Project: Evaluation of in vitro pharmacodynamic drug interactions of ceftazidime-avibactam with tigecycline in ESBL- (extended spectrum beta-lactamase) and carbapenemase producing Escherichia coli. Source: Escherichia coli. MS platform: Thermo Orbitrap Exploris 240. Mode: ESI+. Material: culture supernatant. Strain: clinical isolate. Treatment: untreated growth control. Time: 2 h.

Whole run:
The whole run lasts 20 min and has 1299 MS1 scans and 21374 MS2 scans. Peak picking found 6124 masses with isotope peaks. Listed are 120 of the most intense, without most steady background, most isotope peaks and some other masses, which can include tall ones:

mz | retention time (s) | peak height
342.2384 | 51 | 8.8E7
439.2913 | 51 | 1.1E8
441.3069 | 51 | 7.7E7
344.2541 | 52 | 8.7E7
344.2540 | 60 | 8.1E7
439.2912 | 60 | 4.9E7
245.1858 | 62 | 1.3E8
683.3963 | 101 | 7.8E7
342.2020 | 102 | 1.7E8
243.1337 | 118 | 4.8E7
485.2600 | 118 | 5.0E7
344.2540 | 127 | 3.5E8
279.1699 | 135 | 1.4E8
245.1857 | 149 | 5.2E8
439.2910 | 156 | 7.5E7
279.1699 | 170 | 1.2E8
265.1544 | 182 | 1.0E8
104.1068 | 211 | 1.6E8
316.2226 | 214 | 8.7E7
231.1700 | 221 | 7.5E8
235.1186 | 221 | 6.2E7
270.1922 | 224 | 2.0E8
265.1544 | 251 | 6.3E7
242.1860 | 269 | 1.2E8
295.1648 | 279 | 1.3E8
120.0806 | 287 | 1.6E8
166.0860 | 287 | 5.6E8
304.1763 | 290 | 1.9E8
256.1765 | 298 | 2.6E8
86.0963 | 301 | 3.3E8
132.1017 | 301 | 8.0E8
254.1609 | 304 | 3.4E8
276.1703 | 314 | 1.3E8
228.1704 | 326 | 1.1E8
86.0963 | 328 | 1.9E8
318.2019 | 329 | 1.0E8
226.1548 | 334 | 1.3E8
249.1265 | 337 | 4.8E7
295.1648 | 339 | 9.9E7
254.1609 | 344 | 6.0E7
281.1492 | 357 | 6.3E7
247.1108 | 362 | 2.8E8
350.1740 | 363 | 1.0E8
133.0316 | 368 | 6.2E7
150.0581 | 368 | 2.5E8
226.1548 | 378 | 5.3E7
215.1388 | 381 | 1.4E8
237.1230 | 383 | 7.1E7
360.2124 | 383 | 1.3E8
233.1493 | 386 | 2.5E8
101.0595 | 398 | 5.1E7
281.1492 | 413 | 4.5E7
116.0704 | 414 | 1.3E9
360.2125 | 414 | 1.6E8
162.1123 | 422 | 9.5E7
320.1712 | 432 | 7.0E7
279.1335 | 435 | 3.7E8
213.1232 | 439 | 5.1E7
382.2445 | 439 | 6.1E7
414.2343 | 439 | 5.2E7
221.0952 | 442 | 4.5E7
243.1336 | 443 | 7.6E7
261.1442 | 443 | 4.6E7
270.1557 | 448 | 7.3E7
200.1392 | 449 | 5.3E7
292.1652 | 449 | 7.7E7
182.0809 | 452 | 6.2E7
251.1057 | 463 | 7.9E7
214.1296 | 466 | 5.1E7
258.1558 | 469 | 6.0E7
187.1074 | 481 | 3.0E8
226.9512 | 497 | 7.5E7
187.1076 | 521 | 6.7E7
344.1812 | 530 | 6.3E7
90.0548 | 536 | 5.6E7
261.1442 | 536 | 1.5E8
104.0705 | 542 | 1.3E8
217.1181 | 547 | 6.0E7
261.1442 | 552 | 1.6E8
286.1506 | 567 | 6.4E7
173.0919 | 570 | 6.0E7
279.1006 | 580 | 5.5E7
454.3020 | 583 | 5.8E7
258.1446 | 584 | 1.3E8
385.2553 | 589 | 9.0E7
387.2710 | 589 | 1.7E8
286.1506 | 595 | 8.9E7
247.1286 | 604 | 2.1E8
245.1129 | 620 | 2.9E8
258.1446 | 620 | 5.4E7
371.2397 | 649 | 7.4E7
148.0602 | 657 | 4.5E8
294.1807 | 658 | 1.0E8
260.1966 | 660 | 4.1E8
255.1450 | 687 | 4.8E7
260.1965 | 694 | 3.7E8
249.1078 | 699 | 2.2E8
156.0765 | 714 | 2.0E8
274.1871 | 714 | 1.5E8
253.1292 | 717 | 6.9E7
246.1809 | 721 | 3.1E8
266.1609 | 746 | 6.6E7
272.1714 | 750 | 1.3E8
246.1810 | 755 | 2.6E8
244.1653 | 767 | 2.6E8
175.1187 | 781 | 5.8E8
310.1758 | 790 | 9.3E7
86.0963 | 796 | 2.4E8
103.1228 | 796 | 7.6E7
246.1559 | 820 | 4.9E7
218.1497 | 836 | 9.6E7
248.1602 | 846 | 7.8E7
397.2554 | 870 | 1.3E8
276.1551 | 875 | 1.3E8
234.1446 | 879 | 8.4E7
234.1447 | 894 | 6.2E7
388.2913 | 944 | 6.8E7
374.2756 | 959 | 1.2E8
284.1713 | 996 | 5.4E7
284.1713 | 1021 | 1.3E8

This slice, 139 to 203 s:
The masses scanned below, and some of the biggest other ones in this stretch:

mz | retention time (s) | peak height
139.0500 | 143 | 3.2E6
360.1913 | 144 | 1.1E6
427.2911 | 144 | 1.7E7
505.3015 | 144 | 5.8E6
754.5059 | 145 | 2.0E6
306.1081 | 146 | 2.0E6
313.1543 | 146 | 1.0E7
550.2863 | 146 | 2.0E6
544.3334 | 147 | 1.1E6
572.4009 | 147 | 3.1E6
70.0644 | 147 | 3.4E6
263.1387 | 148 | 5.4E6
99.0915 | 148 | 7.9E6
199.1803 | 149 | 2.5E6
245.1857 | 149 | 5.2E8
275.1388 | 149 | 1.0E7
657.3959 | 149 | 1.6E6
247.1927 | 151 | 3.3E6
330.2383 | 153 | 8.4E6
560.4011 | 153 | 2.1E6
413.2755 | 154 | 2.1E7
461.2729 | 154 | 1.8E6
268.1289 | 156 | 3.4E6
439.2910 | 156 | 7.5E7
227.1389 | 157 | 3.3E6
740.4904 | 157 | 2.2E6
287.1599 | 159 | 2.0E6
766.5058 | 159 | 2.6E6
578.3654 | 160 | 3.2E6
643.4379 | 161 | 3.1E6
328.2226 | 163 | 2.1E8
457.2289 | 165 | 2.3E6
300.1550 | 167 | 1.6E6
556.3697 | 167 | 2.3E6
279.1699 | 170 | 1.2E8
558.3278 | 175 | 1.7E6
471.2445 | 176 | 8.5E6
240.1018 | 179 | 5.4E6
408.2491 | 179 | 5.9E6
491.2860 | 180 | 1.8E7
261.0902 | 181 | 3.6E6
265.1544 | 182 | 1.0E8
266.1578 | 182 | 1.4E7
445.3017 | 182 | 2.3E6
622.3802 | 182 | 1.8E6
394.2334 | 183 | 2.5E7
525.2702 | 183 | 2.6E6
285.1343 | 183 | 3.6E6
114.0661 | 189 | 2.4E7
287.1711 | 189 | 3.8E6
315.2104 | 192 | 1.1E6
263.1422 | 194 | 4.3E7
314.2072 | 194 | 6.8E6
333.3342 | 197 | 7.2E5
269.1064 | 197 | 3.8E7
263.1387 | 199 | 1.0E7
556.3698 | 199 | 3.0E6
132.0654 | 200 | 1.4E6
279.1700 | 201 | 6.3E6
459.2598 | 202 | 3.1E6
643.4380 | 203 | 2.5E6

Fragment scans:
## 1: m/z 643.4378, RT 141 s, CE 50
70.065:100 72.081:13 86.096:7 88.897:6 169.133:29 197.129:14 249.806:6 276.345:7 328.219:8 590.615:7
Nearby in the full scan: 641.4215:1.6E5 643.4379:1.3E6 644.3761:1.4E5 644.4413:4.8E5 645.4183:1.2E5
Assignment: Tentative composition C31H59N6O8+. (p = 0.57).
Peak formulas, by exact mass: 328.219: C11H30N5O6+; 197.129: C10H17N2O2+; 169.133: C9H17N2O+; 86.096: C5H12N+; 72.081: C4H10N+; 70.065: C4H8N+

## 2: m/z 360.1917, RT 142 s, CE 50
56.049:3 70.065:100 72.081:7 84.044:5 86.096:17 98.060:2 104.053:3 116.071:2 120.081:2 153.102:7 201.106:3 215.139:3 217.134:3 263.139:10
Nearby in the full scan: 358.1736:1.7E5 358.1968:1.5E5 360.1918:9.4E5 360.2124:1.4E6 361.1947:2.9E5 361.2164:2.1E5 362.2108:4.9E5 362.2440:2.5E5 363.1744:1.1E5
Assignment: [M+H]+ of C19H25N3O4; probably Pro-Pro-Phe, O=C(O)C(Cc1ccccc1)NC(=O)C1CCCN1C(=O)C1CCCN1 or a near isomer. (p = 0.72) Likely class: Polypeptides. The spectrum may be mixed.
Peak formulas, by exact mass: 263.139: C14H19N2O3+ loss of C5H7NO; 153.102: C8H13N2O+; 86.096: C5H12N+; 84.044: C4H6NO+; 72.081: C4H10N+; 70.065: C4H8N+

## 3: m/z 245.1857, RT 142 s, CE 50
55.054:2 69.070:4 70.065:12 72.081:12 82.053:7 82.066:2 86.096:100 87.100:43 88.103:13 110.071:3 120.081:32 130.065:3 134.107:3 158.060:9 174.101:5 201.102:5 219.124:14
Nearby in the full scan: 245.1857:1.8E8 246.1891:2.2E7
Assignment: C12H25N2O3+; most likely C12H24N2O3 as [M+H]+. No structure assigned. (p = 0.76). Likely class: Carboxylic acids and derivatives.
Peak formulas, by exact mass: 120.081: C8H10N+; 86.096: C5H12N+ loss of C7H13NO3; 72.081: C4H10N+ loss of C8H15NO3; 70.065: C4H8N+ loss of C8H17NO3

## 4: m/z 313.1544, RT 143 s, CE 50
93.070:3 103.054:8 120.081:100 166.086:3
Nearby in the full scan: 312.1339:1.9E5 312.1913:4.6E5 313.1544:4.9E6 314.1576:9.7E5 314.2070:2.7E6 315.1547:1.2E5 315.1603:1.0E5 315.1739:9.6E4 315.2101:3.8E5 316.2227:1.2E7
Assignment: [M+H]+ of C18H20N2O3; probably Phe-Phe, NC(Cc1ccccc1)C(=O)NC(Cc1ccccc1)C(=O)O or a near isomer. (p = 0.82). Likely class: Carboxylic acids and derivatives.
Peak formulas, by exact mass: 120.081: C8H10N+ loss of C10H11NO3; 103.054: C8H7+

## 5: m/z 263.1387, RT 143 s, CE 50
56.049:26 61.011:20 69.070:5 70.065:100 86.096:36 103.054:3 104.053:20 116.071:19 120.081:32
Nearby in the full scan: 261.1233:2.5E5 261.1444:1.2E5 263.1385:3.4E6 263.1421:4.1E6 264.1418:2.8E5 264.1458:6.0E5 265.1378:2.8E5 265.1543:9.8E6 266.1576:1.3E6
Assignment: C14H19N2O3+; most likely C14H18N2O3 as [M+H]+. No structure assigned. This scan alone may not settle the call. (p = 0.83) The spectrum may be mixed.
Chance of each structure for C14H18N2O3 [M+H]+: Prolylyphenylalanine, O=C(O)C(Cc1ccccc1)NC(=O)C1CCCN1: 24%; none of these: 76%
Peak formulas, by exact mass: 120.081: C8H10N+ loss of C6H9NO3; 116.071: C5H10NO2+ loss of C9H9NO; 86.096: C5H12N+ loss of C9H7NO3; 70.065: C4H8N+ loss of C10H11NO3; 69.070: C5H9+ loss of C9H10N2O3; 56.049: C3H6N+

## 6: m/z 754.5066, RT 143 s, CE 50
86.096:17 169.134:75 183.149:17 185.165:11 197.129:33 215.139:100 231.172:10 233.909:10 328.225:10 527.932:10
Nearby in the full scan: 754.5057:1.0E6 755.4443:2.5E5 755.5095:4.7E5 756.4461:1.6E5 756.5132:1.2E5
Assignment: Tentative composition C37H68N7O9+. (p = 0.57).
Peak formulas, by exact mass: 328.225: C19H28N4O+•; 215.139: C10H19N2O3+; 197.129: C10H17N2O2+; 185.165: C10H21N2O+; 183.149: C10H19N2O+; 169.134: C9H17N2O+; 86.096: C5H12N+

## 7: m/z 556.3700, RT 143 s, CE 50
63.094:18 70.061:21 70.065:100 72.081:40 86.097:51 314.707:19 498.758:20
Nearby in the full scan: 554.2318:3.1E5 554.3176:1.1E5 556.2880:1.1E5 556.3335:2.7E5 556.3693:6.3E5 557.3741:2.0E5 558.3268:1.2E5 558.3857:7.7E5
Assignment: Tentative composition C27H50N5O7+. This scan alone may not settle the call. (p = 0.70).
Peak formulas, by exact mass: 86.097: C5H12N+; 72.081: C4H10N+; 70.065: C4H8N+

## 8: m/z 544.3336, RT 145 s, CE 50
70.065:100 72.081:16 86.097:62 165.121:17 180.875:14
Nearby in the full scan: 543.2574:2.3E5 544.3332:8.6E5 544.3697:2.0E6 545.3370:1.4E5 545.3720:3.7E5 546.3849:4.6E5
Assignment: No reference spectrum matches. Formula: undetermined. Fragments with one fitting formula: 86.097 C5H12N+, 70.065 C4H8N+. Commonly read as 86.097 (leucine or isoleucine immonium), 70.065 (proline immonium), though other structures fit. The spectrum may be mixed.

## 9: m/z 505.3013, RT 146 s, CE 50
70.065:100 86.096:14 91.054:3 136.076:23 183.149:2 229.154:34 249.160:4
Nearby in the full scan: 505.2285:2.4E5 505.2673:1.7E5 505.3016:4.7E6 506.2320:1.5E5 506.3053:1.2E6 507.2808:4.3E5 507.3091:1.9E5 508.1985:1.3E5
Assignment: Tentatively CCC(C)C(NC(=O)C1CCCN1C(=O)C(NC(=O)C(N)Cc1ccc(O)cc1)C(C)CC)C(=O)O or a related isomer (C26H40N4O6, [M+H]+). (p = 0.52).
Peak formulas, by exact mass: 229.154: C11H21N2O3+; 136.076: C8H10NO+; 86.096: C5H12N+; 70.065: C4H8N+

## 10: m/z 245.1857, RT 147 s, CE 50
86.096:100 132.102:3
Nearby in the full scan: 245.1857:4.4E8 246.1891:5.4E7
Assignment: C12H25N2O3+; most likely C12H24N2O3 as [M+H]+. No structure assigned. (p = 1.00). Likely class: Carboxylic acids and derivatives.
Chance of each structure for C12H24N2O3 [M+H]+: Isoleucylisoleucine, CCC(C)C(N)C(=O)NC(C(=O)O)C(C)CC: 6%; Leucylleucine, CC(C)CC(N)C(=O)NC(CC(C)C)C(=O)O: 5%; H-Leu-Ile-OH, CCC(C)C(NC(=O)C(N)CC(C)C)C(=O)O: 5%; H-Ile-Leu-OH, CCC(C)C(N)C(=O)NC(CC(C)C)C(=O)O: 4%; none of these: 80%
Peak formulas, by exact mass: 86.096: C5H12N+ loss of C7H13NO3

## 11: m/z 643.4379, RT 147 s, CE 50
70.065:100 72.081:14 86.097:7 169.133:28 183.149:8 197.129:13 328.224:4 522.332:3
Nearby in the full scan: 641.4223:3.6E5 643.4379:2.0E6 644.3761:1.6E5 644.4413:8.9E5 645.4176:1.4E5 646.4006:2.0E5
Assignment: Tentative composition C31H59N6O8+. (p = 0.57).
Peak formulas, by exact mass: 328.224: C16H30N3O4+; 197.129: C10H17N2O2+; 183.149: C10H19N2O+; 169.133: C9H17N2O+; 86.097: C5H12N+; 72.081: C4H10N+; 70.065: C4H8N+

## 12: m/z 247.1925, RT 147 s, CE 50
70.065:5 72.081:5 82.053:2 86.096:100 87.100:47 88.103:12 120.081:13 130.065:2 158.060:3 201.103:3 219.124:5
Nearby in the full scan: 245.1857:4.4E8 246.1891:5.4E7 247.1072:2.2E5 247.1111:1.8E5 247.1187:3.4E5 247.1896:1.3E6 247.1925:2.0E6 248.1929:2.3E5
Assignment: Tentatively H-Leu-Ile-OH, CCC(C)C(NC(=O)C(N)CC(C)C)C(=O)O or a related isomer (C12H24N2O3, [M+H]+). (p = 0.54) Likely class: Carboxylic acids and derivatives. What was isolated is the M+2 isotope of that ion. The spectrum may be mixed.

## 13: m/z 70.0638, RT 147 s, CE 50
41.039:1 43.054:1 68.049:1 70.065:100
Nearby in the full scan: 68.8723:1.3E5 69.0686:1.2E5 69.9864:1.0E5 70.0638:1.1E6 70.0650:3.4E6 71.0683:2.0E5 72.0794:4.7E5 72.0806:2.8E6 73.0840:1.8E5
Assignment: Tentative composition C4H8N+. (p = 0.88).
Peak formulas, by exact mass: 70.065: precursor; 43.054: C3H7+ loss of HCN; 41.039: C3H5+ loss of CH3N

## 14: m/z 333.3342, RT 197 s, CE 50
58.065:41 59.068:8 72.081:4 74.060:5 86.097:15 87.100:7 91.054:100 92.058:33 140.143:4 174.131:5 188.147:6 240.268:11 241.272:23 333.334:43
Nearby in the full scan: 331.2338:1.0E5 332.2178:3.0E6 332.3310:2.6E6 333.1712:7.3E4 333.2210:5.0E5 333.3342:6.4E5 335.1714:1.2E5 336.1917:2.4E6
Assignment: [M]+ of C23H42N; probably Benzyl-dimethyl-tetradecylammonium, CCCCCCCCCCCCCC[N+](C)(C)Cc1ccccc1 or a near isomer. (p = 0.90) Likely class: Benzene and substituted derivatives. What was isolated is the M+1 isotope of that ion.

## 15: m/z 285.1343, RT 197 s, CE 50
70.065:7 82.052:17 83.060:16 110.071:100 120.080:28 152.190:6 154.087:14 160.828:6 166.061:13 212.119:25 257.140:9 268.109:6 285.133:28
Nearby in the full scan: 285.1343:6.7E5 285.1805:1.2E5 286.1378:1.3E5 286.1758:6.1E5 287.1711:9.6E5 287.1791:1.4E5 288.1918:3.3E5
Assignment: [M+H]+ of C15H16N4O2; probably CYCLO(-HIS-PHE), O=C1NC(Cc2cnc[nH]2)C(=O)NC1Cc1ccccc1 or a near isomer. (p = 0.70). Likely class: Carboxylic acids and derivatives.
Peak formulas, by exact mass: 285.133: precursor; 268.109: C15H14N3O2+ loss of NH3; 257.140: C14H17N4O+ loss of CO; 212.119: C13H14N3+ loss of C2H3NO2; 166.061: C7H8N3O2+ loss of C8H9N; 154.087: C8H12NO2+ loss of C7H5N3; 120.080: C8H10N+ loss of C7H7N3O2; 110.071: C5H8N3+ loss of C10H9NO2; 83.060: C4H7N2+; 70.065: C4H8N+

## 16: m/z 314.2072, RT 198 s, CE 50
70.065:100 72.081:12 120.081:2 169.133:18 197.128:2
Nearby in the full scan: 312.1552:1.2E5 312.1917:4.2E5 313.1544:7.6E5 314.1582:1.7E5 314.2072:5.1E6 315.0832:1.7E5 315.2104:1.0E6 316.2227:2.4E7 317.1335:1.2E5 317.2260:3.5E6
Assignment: Tentatively Pro-Val-Val, CC(C)C(NC(=O)C(NC(=O)C1CCCN1)C(C)C)C(=O)O or a related isomer (C15H27N3O4, [M+H]+). (p = 0.67).
Peak formulas, by exact mass: 169.133: C9H17N2O+ loss of C6H11NO3; 72.081: C4H10N+; 70.065: C4H8N+

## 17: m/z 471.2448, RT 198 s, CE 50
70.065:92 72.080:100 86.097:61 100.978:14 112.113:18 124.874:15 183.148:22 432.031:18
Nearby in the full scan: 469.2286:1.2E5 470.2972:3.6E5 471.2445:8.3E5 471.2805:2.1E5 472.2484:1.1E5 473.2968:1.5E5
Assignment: C21H35N4O8+; most likely C21H34N4O8 as [M+H]+. No structure assigned. This scan alone may not settle the call. (p = 0.84).
Chance of each structure for C21H34N4O8 [M+H]+: CCC(C)C(NC(=O)C1CCC(=O)N1)C(=O)NC(C(=O)NC(CCC(=O)O)C(=O)O)C(C)C (in silico): 12%; none of these: 88%
Peak formulas, by exact mass: 183.148: C10H19N2O+; 112.113: C7H14N+; 86.097: C5H12N+; 72.080: C4H10N+; 70.065: C4H8N+

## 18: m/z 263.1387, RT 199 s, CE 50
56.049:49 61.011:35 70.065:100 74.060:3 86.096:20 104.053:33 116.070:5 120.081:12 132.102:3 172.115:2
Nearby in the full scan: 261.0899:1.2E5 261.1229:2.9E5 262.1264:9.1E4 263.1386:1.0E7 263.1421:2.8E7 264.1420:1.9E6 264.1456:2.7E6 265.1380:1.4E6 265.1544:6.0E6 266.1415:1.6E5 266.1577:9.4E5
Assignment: Tentatively Prolylyphenylalanine, O=C(O)C(Cc1ccccc1)NC(=O)C1CCCN1 or a related isomer (C14H18N2O3, [M+H]+). (p = 0.63) Likely class: Carboxylic acids and derivatives. This scan alone may not settle the call. The spectrum may be mixed.
Peak formulas, by exact mass: 120.081: C8H10N+ loss of C6H9NO3; 116.070: C5H10NO2+ loss of C9H9NO; 86.096: C5H12N+ loss of C9H7NO3; 70.065: C4H8N+ loss of C10H11NO3; 56.049: C3H6N+

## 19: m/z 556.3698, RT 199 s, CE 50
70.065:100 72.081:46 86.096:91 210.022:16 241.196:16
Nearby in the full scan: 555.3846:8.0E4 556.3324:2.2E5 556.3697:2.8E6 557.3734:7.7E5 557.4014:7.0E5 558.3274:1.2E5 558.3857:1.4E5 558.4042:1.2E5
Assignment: Tentative composition C27H50N5O7+. This scan alone may not settle the call. (p = 0.70).
Peak formulas, by exact mass: 86.096: C5H12N+; 72.081: C4H10N+; 70.065: C4H8N+

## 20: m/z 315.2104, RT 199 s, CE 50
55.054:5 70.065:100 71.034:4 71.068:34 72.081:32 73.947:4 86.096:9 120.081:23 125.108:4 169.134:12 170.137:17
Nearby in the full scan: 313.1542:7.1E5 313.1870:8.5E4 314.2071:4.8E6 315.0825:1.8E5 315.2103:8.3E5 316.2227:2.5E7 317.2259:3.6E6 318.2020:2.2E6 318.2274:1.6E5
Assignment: Tentatively Pro-Val-Val, CC(C)C(NC(=O)C(NC(=O)C1CCCN1)C(C)C)C(=O)O or a related isomer (C15H27N3O4, [M+H]+). What was isolated is the M+1 isotope of that ion. (p = 0.61)

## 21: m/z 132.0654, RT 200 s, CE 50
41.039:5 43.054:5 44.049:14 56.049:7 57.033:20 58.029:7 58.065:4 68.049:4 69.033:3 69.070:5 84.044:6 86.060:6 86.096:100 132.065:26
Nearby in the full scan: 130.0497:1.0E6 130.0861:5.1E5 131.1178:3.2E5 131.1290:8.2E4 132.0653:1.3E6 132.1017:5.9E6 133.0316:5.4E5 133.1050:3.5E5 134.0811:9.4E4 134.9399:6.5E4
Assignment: Composition C5H10NO3+; not identified further. Some main peaks are unassigned, so the spectrum may be mixed. The spectrum may be mixed.

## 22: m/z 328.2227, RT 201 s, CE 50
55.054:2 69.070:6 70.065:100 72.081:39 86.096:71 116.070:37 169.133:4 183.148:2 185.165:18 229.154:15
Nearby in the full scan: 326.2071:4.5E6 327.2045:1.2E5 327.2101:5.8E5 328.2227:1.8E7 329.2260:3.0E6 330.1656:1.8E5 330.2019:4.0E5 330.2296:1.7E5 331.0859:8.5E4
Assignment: C16H30N3O4+; most likely C16H29N3O4 as [M+H]+. No structure assigned. (p = 0.98). Likely class: Carboxylic acids and derivatives.
Chance of each structure for C16H29N3O4 [M+H]+: Ile-Val-Pro, CCC(C)C(N)C(=O)NC(C(=O)N1CCCC1C(=O)O)C(C)C: 14%; Leu-Val-Pro, CC(C)CC(N)C(=O)NC(C(=O)N1CCCC1C(=O)O)C(C)C: 6%; Val-Ile-Pro, CCC(C)C(NC(=O)C(N)C(C)C)C(=O)N1CCCC1C(=O)O: 6%; none of these: 74%
Peak formulas, by exact mass: 229.154: C11H21N2O3+ loss of C5H9NO; 185.165: C10H21N2O+ loss of C6H9NO3; 116.070: C5H10NO2+; 86.096: C5H12N+; 72.081: C4H10N+; 70.065: C4H8N+; 69.070: C5H9+

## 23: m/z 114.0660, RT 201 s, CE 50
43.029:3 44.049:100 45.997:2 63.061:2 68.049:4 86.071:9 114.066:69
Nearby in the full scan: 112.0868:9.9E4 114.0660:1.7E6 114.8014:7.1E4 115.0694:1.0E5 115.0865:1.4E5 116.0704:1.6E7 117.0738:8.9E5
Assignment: Likely Creatinine, CN1CC(=O)NC1=N (C4H7N3O, [M+H]+). (p = 0.85).
Chance of each structure for C4H7N3O [M+H]+: Creatinine, CN1CC(=O)NC1=N: 85%; none of these: 15%
Peak formulas, by exact mass: 114.066: precursor; 86.071: C3H8N3+ loss of CO; 44.049: C2H6N+ loss of C2H2N2O

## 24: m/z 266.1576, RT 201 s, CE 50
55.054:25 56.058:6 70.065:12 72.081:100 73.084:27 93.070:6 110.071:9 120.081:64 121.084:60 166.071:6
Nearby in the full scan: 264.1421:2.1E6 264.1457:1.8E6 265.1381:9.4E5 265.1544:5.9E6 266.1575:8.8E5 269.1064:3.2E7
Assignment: [M+H]+ of C14H20N2O3; probably Valylphenylalanine, CC(C)C(N)C(=O)NC(Cc1ccccc1)C(=O)O or a near isomer. (p = 0.71) Likely class: Carboxylic acids and derivatives. What was isolated is the M+1 isotope of that ion.

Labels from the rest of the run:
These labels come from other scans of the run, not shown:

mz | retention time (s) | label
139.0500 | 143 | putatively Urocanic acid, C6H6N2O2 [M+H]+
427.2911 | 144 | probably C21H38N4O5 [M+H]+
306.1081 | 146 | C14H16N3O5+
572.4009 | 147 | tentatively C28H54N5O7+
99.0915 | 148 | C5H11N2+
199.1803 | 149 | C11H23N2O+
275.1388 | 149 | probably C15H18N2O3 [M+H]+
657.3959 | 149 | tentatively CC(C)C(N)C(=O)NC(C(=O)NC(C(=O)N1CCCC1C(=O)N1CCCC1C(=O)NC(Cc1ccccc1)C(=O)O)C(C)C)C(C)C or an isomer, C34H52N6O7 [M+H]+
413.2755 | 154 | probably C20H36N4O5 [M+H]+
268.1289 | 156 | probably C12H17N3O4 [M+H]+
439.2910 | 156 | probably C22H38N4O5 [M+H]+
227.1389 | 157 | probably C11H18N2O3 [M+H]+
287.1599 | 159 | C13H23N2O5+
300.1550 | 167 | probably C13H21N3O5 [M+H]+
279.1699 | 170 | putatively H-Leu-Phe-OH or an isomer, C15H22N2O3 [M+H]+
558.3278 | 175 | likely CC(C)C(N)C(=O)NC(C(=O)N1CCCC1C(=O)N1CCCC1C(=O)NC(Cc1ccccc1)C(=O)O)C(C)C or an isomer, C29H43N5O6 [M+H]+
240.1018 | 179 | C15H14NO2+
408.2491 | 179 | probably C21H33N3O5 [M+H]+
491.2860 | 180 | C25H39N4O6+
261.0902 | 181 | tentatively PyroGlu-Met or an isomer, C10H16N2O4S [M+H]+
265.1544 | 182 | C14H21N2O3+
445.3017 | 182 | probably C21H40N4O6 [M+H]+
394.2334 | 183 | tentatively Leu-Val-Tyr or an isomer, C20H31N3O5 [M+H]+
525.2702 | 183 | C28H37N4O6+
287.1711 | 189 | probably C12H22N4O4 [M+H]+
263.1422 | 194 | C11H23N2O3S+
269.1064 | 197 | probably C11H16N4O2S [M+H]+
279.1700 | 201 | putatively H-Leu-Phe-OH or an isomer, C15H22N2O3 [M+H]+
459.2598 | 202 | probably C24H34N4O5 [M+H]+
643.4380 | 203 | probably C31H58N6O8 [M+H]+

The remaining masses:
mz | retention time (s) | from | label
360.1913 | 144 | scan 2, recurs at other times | likely Pro-Pro-Phe or an isomer, C19H25N3O4 [M+H]+ (the spectrum may be mixed) (perhaps background, or a peak's tail)
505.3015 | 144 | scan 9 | tentatively CCC(C)C(NC(=O)C1CCCN1C(=O)C(NC(=O)C(N)Cc1ccc(O)cc1)C(C)CC)C(=O)O or an isomer, C26H40N4O6 [M+H]+
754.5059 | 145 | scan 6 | tentatively C37H68N7O9+
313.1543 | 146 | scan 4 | likely Phe-Phe or an isomer, C18H20N2O3 [M+H]+
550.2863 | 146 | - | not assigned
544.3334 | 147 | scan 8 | not assigned
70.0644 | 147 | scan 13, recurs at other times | tentatively C4H8N+ (perhaps background, or a peak's tail)
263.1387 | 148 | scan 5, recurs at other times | probably C14H18N2O3 [M+H]+ (the spectrum may be mixed) (perhaps background, or a peak's tail)
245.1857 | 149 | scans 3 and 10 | probably C12H24N2O3 [M+H]+
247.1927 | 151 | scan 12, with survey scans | probably an isotope peak of 245.1857
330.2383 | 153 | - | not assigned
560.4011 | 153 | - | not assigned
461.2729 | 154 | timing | probably [M+Na]+ of the molecule that gives 439.2910 (C22H38N4O5)
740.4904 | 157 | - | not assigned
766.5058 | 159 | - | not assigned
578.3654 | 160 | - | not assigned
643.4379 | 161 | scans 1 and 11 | tentatively C31H59N6O8+
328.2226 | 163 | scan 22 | probably C16H29N3O4 [M+H]+
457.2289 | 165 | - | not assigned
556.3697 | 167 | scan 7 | tentatively C27H50N5O7+
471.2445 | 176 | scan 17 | probably C21H34N4O8 [M+H]+
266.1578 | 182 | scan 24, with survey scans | probably an isotope peak of 265.1544
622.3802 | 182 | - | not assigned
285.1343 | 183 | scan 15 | likely CYCLO(-HIS-PHE) or an isomer, C15H16N4O2 [M+H]+
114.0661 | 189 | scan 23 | likely Creatinine, C4H7N3O [M+H]+
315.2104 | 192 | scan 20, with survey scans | probably an isotope peak of 314.2072
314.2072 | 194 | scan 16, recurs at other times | tentatively Pro-Val-Val or an isomer, C15H27N3O4 [M+H]+ (perhaps background, or a peak's tail)
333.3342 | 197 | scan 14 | perhaps an isotope peak of C23H42N+
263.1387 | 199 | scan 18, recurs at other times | tentatively Prolylyphenylalanine or an isomer, C14H18N2O3 [M+H]+ (the spectrum may be mixed) (perhaps background, or a peak's tail)
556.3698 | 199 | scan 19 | tentatively C27H50N5O7+
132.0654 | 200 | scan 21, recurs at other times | probably C5H10NO3+ (the spectrum may be mixed) (perhaps background, or a peak's tail)

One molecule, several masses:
- At 156 s, 2 masses probably come from one molecule, C22H38N4O5: 439.2910 [M+H]+ and 461.2729 [M+Na]+.